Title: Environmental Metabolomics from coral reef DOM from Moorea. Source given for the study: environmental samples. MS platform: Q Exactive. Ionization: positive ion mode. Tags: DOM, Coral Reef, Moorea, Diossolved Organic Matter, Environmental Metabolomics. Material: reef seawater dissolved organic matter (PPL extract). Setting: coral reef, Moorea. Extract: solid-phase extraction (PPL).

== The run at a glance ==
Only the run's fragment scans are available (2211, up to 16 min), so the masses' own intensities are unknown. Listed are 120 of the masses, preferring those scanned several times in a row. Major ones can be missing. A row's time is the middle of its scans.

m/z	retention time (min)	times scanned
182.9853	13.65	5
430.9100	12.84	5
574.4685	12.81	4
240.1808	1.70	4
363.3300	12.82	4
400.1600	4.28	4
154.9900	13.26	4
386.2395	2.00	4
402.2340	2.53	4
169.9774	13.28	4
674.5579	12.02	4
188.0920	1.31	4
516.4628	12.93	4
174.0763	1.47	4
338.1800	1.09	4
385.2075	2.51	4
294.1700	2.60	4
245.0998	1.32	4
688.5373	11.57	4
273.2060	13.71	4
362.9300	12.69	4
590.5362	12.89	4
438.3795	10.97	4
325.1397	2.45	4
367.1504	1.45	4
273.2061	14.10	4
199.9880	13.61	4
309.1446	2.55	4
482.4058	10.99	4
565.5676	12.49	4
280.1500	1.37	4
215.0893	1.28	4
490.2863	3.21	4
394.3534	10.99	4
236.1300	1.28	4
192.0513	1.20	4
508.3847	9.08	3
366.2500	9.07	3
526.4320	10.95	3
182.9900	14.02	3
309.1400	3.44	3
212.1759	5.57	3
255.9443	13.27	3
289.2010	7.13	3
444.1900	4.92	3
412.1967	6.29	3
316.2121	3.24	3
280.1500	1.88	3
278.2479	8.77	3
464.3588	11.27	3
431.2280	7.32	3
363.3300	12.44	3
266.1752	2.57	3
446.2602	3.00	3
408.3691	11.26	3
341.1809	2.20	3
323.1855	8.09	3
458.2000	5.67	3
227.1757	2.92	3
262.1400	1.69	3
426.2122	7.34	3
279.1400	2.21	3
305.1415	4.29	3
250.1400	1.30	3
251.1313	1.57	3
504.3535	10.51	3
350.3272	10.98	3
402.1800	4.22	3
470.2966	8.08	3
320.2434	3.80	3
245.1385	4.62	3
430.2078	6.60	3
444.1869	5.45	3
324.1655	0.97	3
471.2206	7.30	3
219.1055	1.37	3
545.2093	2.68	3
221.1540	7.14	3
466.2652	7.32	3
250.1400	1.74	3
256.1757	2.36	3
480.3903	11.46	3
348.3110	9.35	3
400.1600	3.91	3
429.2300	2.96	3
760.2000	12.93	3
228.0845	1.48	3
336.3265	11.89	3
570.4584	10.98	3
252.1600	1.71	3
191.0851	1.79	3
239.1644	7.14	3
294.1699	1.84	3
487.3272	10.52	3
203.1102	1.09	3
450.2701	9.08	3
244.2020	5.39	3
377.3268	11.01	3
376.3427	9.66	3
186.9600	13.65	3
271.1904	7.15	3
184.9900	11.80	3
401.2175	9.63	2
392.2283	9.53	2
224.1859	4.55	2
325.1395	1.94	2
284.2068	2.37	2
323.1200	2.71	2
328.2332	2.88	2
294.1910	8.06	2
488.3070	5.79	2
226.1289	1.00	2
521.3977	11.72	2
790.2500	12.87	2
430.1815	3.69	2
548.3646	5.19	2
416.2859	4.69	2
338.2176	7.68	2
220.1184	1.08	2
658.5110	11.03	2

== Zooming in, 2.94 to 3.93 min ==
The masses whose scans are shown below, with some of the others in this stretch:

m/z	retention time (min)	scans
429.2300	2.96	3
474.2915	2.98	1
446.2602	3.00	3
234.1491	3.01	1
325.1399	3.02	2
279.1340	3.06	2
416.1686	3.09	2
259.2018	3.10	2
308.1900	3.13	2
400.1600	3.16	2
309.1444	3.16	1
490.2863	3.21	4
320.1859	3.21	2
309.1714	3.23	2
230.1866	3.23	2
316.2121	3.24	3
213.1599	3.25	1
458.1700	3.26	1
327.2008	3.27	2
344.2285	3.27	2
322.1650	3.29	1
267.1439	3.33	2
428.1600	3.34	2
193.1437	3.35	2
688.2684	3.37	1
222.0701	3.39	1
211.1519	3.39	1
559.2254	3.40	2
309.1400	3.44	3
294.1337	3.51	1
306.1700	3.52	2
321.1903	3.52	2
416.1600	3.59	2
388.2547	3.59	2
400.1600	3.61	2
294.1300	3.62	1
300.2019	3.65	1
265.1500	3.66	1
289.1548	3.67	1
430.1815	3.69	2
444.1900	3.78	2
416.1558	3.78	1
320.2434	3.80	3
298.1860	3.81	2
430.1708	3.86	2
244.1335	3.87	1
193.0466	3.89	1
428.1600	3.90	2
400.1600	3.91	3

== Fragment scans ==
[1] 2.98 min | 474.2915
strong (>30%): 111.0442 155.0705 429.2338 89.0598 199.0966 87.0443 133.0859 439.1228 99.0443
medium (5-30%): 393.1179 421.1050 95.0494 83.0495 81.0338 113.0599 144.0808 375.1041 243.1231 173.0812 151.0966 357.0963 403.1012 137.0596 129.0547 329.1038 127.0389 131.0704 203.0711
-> Mass differences fit C2H7N to 429.2338. Fragments with one fitting formula: 173.0812 C8H13O4+, 155.0705 C8H11O3+, 151.0966 C6H15O4+, 144.0808 C10H10N+, 133.0859 C6H13O3+, 131.0704 C6H11O3+, 129.0547 C6H9O3+, 127.0389 C6H7O3+, 113.0599 C6H9O2+, 111.0442 C6H7O2+, 99.0443 C5H7O2+, 95.0494 C6H7O+, 89.0598 C4H9O2+, 87.0443 C4H7O2+, 83.0495 C5H7O+, 81.0338 C5H5O+. Ranked ion formulas (unconfirmed): C20H44NO11+, score 0.47.

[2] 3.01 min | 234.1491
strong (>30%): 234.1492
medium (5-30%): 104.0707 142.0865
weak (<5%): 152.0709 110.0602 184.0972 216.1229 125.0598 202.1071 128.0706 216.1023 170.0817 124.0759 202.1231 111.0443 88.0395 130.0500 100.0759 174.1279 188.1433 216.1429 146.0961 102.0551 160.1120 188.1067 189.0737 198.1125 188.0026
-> The ion is C14H20NO2+.
Peaks: 234.1492 C14H20NO2+ precursor; 202.1231 C13H16NO+ (CH4O lost); 188.1433 C13H18N+ (CH2O2 lost); 188.1067 C12H14NO+ (C2H6O lost); 174.1279 C12H16N+ (C2H4O2 lost); 160.1120 C11H14N+ (C3H6O2 lost); 152.0709 C8H10NO2+ (C6H10 lost); 146.0961 C10H12N+ (C4H8O2 lost); 142.0865 C7H12NO2+ (C7H8 lost); 128.0706 C6H10NO2+; 125.0598 C7H9O2+; 124.0759 C7H10NO+; 111.0443 C6H7O2+; 110.0602 C6H8NO+; 104.0707 C4H10NO2+; 102.0551 C4H8NO2+; 100.0759 C5H10NO+; 88.0395 C3H6NO2+

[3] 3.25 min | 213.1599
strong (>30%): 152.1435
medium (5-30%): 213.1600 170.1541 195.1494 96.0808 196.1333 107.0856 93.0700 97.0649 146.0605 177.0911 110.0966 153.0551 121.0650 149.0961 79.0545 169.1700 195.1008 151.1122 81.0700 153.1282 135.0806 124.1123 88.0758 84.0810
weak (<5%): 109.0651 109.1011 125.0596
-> The ion is C11H21N2O2+.
Peaks: 213.1600 C11H21N2O2+ precursor; 196.1333 C11H18NO2+ (NH3 lost); 195.1494 C11H19N2O+ (H2O lost); 170.1541 C10H20NO+ (HNCO lost); 169.1700 C10H21N2+ (CO2 lost); 153.1282 C10H17O+ (CH4N2O lost); 152.1435 C10H18N+ (CH3NO2 lost); 151.1122 C10H15O+ (CH6N2O lost); 149.0961 C10H13O+; 135.0806 C9H11O+; 125.0596 C7H9O2+ (C4H12N2 lost); 124.1123 C8H14N+ (C3H7NO2 lost); 121.0650 C8H9O+; 110.0966 C7H12N+; 109.1011 C8H13+; 109.0651 C7H9O+; 107.0856 C8H11+; 97.0649 C6H9O+; 96.0808 C6H10N+; 93.0700 C7H9+; 88.0758 C4H10NO+; 84.0810 C5H10N+; 81.0700 C6H9+; 79.0545 C6H7+

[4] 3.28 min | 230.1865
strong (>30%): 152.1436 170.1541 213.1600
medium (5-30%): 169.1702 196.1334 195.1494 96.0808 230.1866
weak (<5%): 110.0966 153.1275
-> The ion is C11H24N3O2+.
Peaks: 230.1866 C11H24N3O2+ precursor; 213.1600 C11H21N2O2+ (NH3 lost); 195.1494 C11H19N2O+ (H2O + NH3 lost); 170.1541 C10H20NO+ (CH4N2O lost); 169.1702 C10H21N2+ (CH3NO2 lost); 153.1275 C10H17O+ (CH7N3O lost); 152.1436 C10H18N+ (CH6N2O2 lost); 110.0966 C7H12N+; 96.0808 C6H10N+

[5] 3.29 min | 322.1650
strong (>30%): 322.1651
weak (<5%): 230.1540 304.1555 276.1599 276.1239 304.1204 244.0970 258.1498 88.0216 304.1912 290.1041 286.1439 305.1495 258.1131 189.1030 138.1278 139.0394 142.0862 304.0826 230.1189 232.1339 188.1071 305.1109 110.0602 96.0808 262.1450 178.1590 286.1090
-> Ion C17H24NO5+, likely [M+H]+ of C17H23NO5; structure open.
Peaks: 322.1651 C17H24NO5+ precursor; 304.1555 C17H22NO4+ (H2O lost); 286.1439 C17H20NO3+ (2 H2O lost); 276.1599 C16H22NO3+ (CH2O2 lost); 276.1239 C15H18NO4+ (C2H6O lost); 262.1450 C15H20NO3+ (C2H4O2 lost); 258.1498 C16H20NO2+ (CH2O2 + H2O lost); 258.1131 C15H16NO3+; 244.0970 C14H14NO3+; 232.1339 C14H18NO2+ (C3H6O3 lost); 230.1540 C15H20NO+ (C2H4O4 lost); 188.1071 C12H14NO+; 178.1590 C12H20N+; 142.0862 C7H12NO2+; 139.0394 C7H7O3+; 138.1278 C9H16N+; 110.0602 C6H8NO+; 96.0808 C6H10N+

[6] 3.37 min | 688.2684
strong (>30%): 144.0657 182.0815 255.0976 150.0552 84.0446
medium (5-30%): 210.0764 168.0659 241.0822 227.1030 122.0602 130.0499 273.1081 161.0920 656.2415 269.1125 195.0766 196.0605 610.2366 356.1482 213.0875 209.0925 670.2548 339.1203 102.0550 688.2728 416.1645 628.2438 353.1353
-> Ion C28H42N5O15+, likely [M+H]+ of C28H41N5O15; structure open.
Peaks: 688.2728 C28H42N5O15+ precursor; 656.2415 C27H38N5O14+ (CH4O lost); 610.2366 C26H36N5O12+ (C2H6O3 lost); 353.1353 C16H21N2O7+; 273.1081 C11H17N2O6+; 269.1125 C10H15N5O4+•; 255.0976 C11H15N2O5+; 241.0822 C10H13N2O5+; 227.1030 C10H15N2O4+; 213.0875 C9H13N2O4+; 210.0764 C10H12NO4+; 209.0925 C10H13N2O3+; 196.0605 C9H10NO4+; 195.0766 C9H11N2O3+; 182.0815 C9H12NO3+; 168.0659 C8H10NO3+; 161.0920 C6H13N2O3+; 150.0552 C8H8NO2+; 144.0657 C6H10NO3+; 130.0499 C5H8NO3+; 122.0602 C7H8NO+; 102.0550 C4H8NO2+; 84.0446 C4H6NO+

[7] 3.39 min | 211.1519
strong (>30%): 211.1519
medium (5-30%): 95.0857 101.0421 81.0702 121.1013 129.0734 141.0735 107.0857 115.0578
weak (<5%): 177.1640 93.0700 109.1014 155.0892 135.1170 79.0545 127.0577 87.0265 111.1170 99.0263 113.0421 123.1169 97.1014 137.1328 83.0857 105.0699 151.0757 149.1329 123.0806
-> The ion is C13H23S+.
Peaks: 211.1519 C13H23S+ precursor; 177.1640 C13H21+ (H2S lost); 155.0892 C9H15S+ (C4H8 lost); 149.1329 C11H17+ (C2H6S lost); 141.0735 C8H13S+ (C5H10 lost); 137.1328 C10H17+ (C3H6S lost); 135.1170 C10H15+ (C3H8S lost); 129.0734 C7H13S+ (C6H10 lost); 127.0577 C7H11S+ (C6H12 lost); 123.1169 C9H15+ (C4H8S lost); 121.1013 C9H13+ (C4H10S lost); 115.0578 C6H11S+ (C7H12 lost); 113.0421 C6H9S+ (C7H14 lost); 111.1170 C8H15+; 109.1014 C8H13+; 107.0857 C8H11+; 105.0699 C8H9+; 101.0421 C5H9S+; 99.0263 C5H7S+; 97.1014 C7H13+; 95.0857 C7H11+; 93.0700 C7H9+; 87.0265 C4H7S+; 83.0857 C6H11+; 81.0702 C6H9+; 79.0545 C6H7+

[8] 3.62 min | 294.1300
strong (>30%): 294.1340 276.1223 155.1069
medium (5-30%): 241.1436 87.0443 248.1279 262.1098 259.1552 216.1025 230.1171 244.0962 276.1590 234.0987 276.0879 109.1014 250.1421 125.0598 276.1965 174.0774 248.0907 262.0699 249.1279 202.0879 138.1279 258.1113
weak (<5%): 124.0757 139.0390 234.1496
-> Fragments with one fitting formula: 174.0774 C8H8N5+, 155.1069 C9H15O2+, 139.0390 C7H7O3+, 138.1279 C9H16N+, 125.0598 C7H9O2+, 124.0757 C7H10NO+, 109.1014 C8H13+, 87.0443 C4H7O2+.

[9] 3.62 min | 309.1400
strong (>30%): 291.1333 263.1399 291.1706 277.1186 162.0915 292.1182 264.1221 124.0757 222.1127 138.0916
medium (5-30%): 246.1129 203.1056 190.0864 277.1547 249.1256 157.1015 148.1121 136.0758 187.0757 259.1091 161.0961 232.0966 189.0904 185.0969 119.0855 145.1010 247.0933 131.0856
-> Reads as metal adduct ion.

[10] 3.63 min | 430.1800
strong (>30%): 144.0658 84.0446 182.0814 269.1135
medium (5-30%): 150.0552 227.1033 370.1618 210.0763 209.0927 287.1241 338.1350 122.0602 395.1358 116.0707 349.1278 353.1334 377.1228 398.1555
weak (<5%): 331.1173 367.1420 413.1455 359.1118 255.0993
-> Fragments with one fitting formula: 144.0658 C6H10NO3+, 122.0602 C7H8NO+, 116.0707 C5H10NO2+, 84.0446 C4H6NO+.

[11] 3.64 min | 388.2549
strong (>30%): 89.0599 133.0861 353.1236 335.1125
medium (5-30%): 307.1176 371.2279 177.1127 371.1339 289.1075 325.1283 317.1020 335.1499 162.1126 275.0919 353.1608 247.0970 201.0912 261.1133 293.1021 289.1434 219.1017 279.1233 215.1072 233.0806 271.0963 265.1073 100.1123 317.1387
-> [M+NH4]+ of C16H34O9; best candidate, uncertain: Octaethylene glycol, OCCOCCOCCOCCOCCOCCOCCOCCO.

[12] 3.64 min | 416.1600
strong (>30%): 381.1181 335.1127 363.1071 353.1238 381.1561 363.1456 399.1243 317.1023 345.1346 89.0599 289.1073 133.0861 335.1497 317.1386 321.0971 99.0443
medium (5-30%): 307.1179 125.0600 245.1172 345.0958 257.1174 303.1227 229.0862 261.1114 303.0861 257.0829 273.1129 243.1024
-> Fragments with one fitting formula: 133.0861 C6H13O3+, 125.0600 C7H9O2+, 99.0443 C5H7O2+, 89.0599 C4H9O2+.

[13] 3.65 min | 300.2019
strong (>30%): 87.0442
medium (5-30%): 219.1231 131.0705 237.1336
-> [M+NH4]+ of C12H26O7; best candidate, uncertain: Hexaethylene glycol, OCCOCCOCCOCCOCCOCCO.
Peaks: 237.1336 C10H21O6+; 219.1231 C10H19O5+; 131.0705 C6H11O3+; 87.0442 C4H7O2+
Possible structures for C12H26O7 [M+NH4]+ (probability): Hexaethylene glycol, OCCOCCOCCOCCOCCOCCO: 0.61; not listed: 0.39

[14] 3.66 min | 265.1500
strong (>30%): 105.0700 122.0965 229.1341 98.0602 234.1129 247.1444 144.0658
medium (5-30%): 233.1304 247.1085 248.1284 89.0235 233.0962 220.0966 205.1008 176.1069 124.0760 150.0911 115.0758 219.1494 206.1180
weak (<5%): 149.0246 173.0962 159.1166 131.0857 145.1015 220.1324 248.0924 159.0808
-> Fragments with one fitting formula: 144.0658 C6H10NO3+, 122.0965 C8H12N+, 98.0602 C5H8NO+.

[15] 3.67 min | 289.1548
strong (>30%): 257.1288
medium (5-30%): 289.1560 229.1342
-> [M+H]+ of C16H20N2O3; best candidate, uncertain: COC(=O)c1ccc(C)cc1C1=NC(C)(C(C)C)C(=O)N1.
Peaks: 289.1560 C16H21N2O3+ precursor; 257.1288 C15H17N2O2+ (CH4O lost); 229.1342 C14H17N2O+ (C2H4O2 lost)
Possible structures for C16H20N2O3 [M+H]+ (probability): COC(=O)c1ccc(C)cc1C1=NC(C)(C(C)C)C(=O)N1: 0.62; Imazamethabenz methyl (meta), COC(=O)c1cc(C)ccc1C1=NC(C)(C(C)C)C(=O)N1: 0.16; Rollipyrrole, C=CC1=C(C)C(=O)NC1(C=C1NC(=O)C(CC)=C1C)OC: 0.06; CCC1=C(C)C(=O)NC1=Cc1[nH]c(C)c(C(=O)OC)c1C: 0.04; not listed: 0.12

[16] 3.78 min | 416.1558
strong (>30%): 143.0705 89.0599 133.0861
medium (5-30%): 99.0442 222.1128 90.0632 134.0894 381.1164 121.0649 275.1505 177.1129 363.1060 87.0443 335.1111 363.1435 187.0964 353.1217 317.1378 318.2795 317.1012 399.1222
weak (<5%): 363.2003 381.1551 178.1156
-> Ion C18H26NO10+, likely [M+NH4]+ of C18H22O10; structure open.
Peaks: 222.1128 C12H16NO3+; 187.0964 C9H15O4+; 177.1129 C8H17O4+; 143.0705 C7H11O3+; 133.0861 C6H13O3+; 121.0649 C8H9O+; 99.0442 C5H7O2+; 89.0599 C4H9O2+; 87.0443 C4H7O2+

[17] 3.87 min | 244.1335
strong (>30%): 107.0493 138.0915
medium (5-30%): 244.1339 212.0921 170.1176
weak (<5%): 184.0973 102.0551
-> Ion C15H18NO2+, likely [M+H]+ of C15H17NO2; structure open.
Peaks: 244.1339 C15H18NO2+ precursor; 138.0915 C8H12NO+; 107.0493 C7H7O+; 102.0551 C4H8NO2+
Possible structures for C15H17NO2 [M+H]+ (probability): 2-[[(2-hydroxyphenyl)methyl-methylamino]methyl]phenol, CN(Cc1ccccc1O)Cc1ccccc1O: 0.27; not listed: 0.73

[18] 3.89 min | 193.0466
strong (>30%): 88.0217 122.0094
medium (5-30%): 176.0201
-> The ion is C6H13N2OS2+.
Peaks: 176.0201 C6H10NOS2+ (NH3 lost); 122.0094 C3H8NS2+ (C3H5NO lost); 88.0217 C3H6NS+

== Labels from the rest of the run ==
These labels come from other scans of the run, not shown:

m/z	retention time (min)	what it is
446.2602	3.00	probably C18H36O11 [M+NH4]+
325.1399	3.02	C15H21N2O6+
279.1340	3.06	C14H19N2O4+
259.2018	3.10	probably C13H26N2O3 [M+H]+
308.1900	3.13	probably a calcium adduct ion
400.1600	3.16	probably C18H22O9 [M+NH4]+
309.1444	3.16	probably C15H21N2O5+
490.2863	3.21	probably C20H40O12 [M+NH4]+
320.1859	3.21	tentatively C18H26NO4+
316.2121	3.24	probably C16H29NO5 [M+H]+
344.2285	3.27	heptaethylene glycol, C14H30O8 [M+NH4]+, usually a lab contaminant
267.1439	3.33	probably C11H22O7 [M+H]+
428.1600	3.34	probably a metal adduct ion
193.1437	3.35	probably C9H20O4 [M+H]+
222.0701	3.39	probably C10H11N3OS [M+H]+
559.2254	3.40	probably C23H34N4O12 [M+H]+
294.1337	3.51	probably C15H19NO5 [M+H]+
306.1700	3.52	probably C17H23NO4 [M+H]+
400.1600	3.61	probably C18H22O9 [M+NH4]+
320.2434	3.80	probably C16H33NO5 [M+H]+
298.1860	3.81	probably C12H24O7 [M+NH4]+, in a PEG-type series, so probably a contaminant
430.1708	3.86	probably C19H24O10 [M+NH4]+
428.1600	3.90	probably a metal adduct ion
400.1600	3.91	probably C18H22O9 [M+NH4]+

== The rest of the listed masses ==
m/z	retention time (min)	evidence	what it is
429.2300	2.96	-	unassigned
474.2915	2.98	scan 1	unassigned
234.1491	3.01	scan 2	C14H20NO2+
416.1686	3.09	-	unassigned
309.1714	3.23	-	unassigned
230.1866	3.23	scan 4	C11H24N3O2+
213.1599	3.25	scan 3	C11H21N2O2+
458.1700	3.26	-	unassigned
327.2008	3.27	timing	probably [M+H]+ of the molecule that gives 344.2285 (heptaethylene glycol), usually a lab contaminant
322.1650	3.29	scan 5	probably C17H23NO5 [M+H]+
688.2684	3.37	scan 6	probably C28H41N5O15 [M+H]+
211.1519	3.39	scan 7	C13H23S+
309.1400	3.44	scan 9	probably a metal adduct ion
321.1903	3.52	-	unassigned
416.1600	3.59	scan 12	unassigned
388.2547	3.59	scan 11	tentatively Octaethylene glycol, C16H34O9 [M+NH4]+, usually a lab contaminant
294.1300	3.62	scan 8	unassigned
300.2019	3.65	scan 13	tentatively Hexaethylene glycol, C12H26O7 [M+NH4]+, usually a lab contaminant
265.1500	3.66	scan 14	unassigned
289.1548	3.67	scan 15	tentatively COC(=O)c1ccc(C)cc1C1=NC(C)(C(C)C)C(=O)N1, C16H20N2O3 [M+H]+
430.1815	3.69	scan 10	unassigned
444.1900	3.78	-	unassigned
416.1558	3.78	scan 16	probably C18H22O10 [M+NH4]+
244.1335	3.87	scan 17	probably C15H17NO2 [M+H]+
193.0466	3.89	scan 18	C6H13N2OS2+

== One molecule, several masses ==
- At 3.27 min, 2 masses probably come from one molecule, heptaethylene glycol (C14H30O8), usually a lab contaminant: 344.2285 [M+NH4]+ and 327.2008 [M+H]+.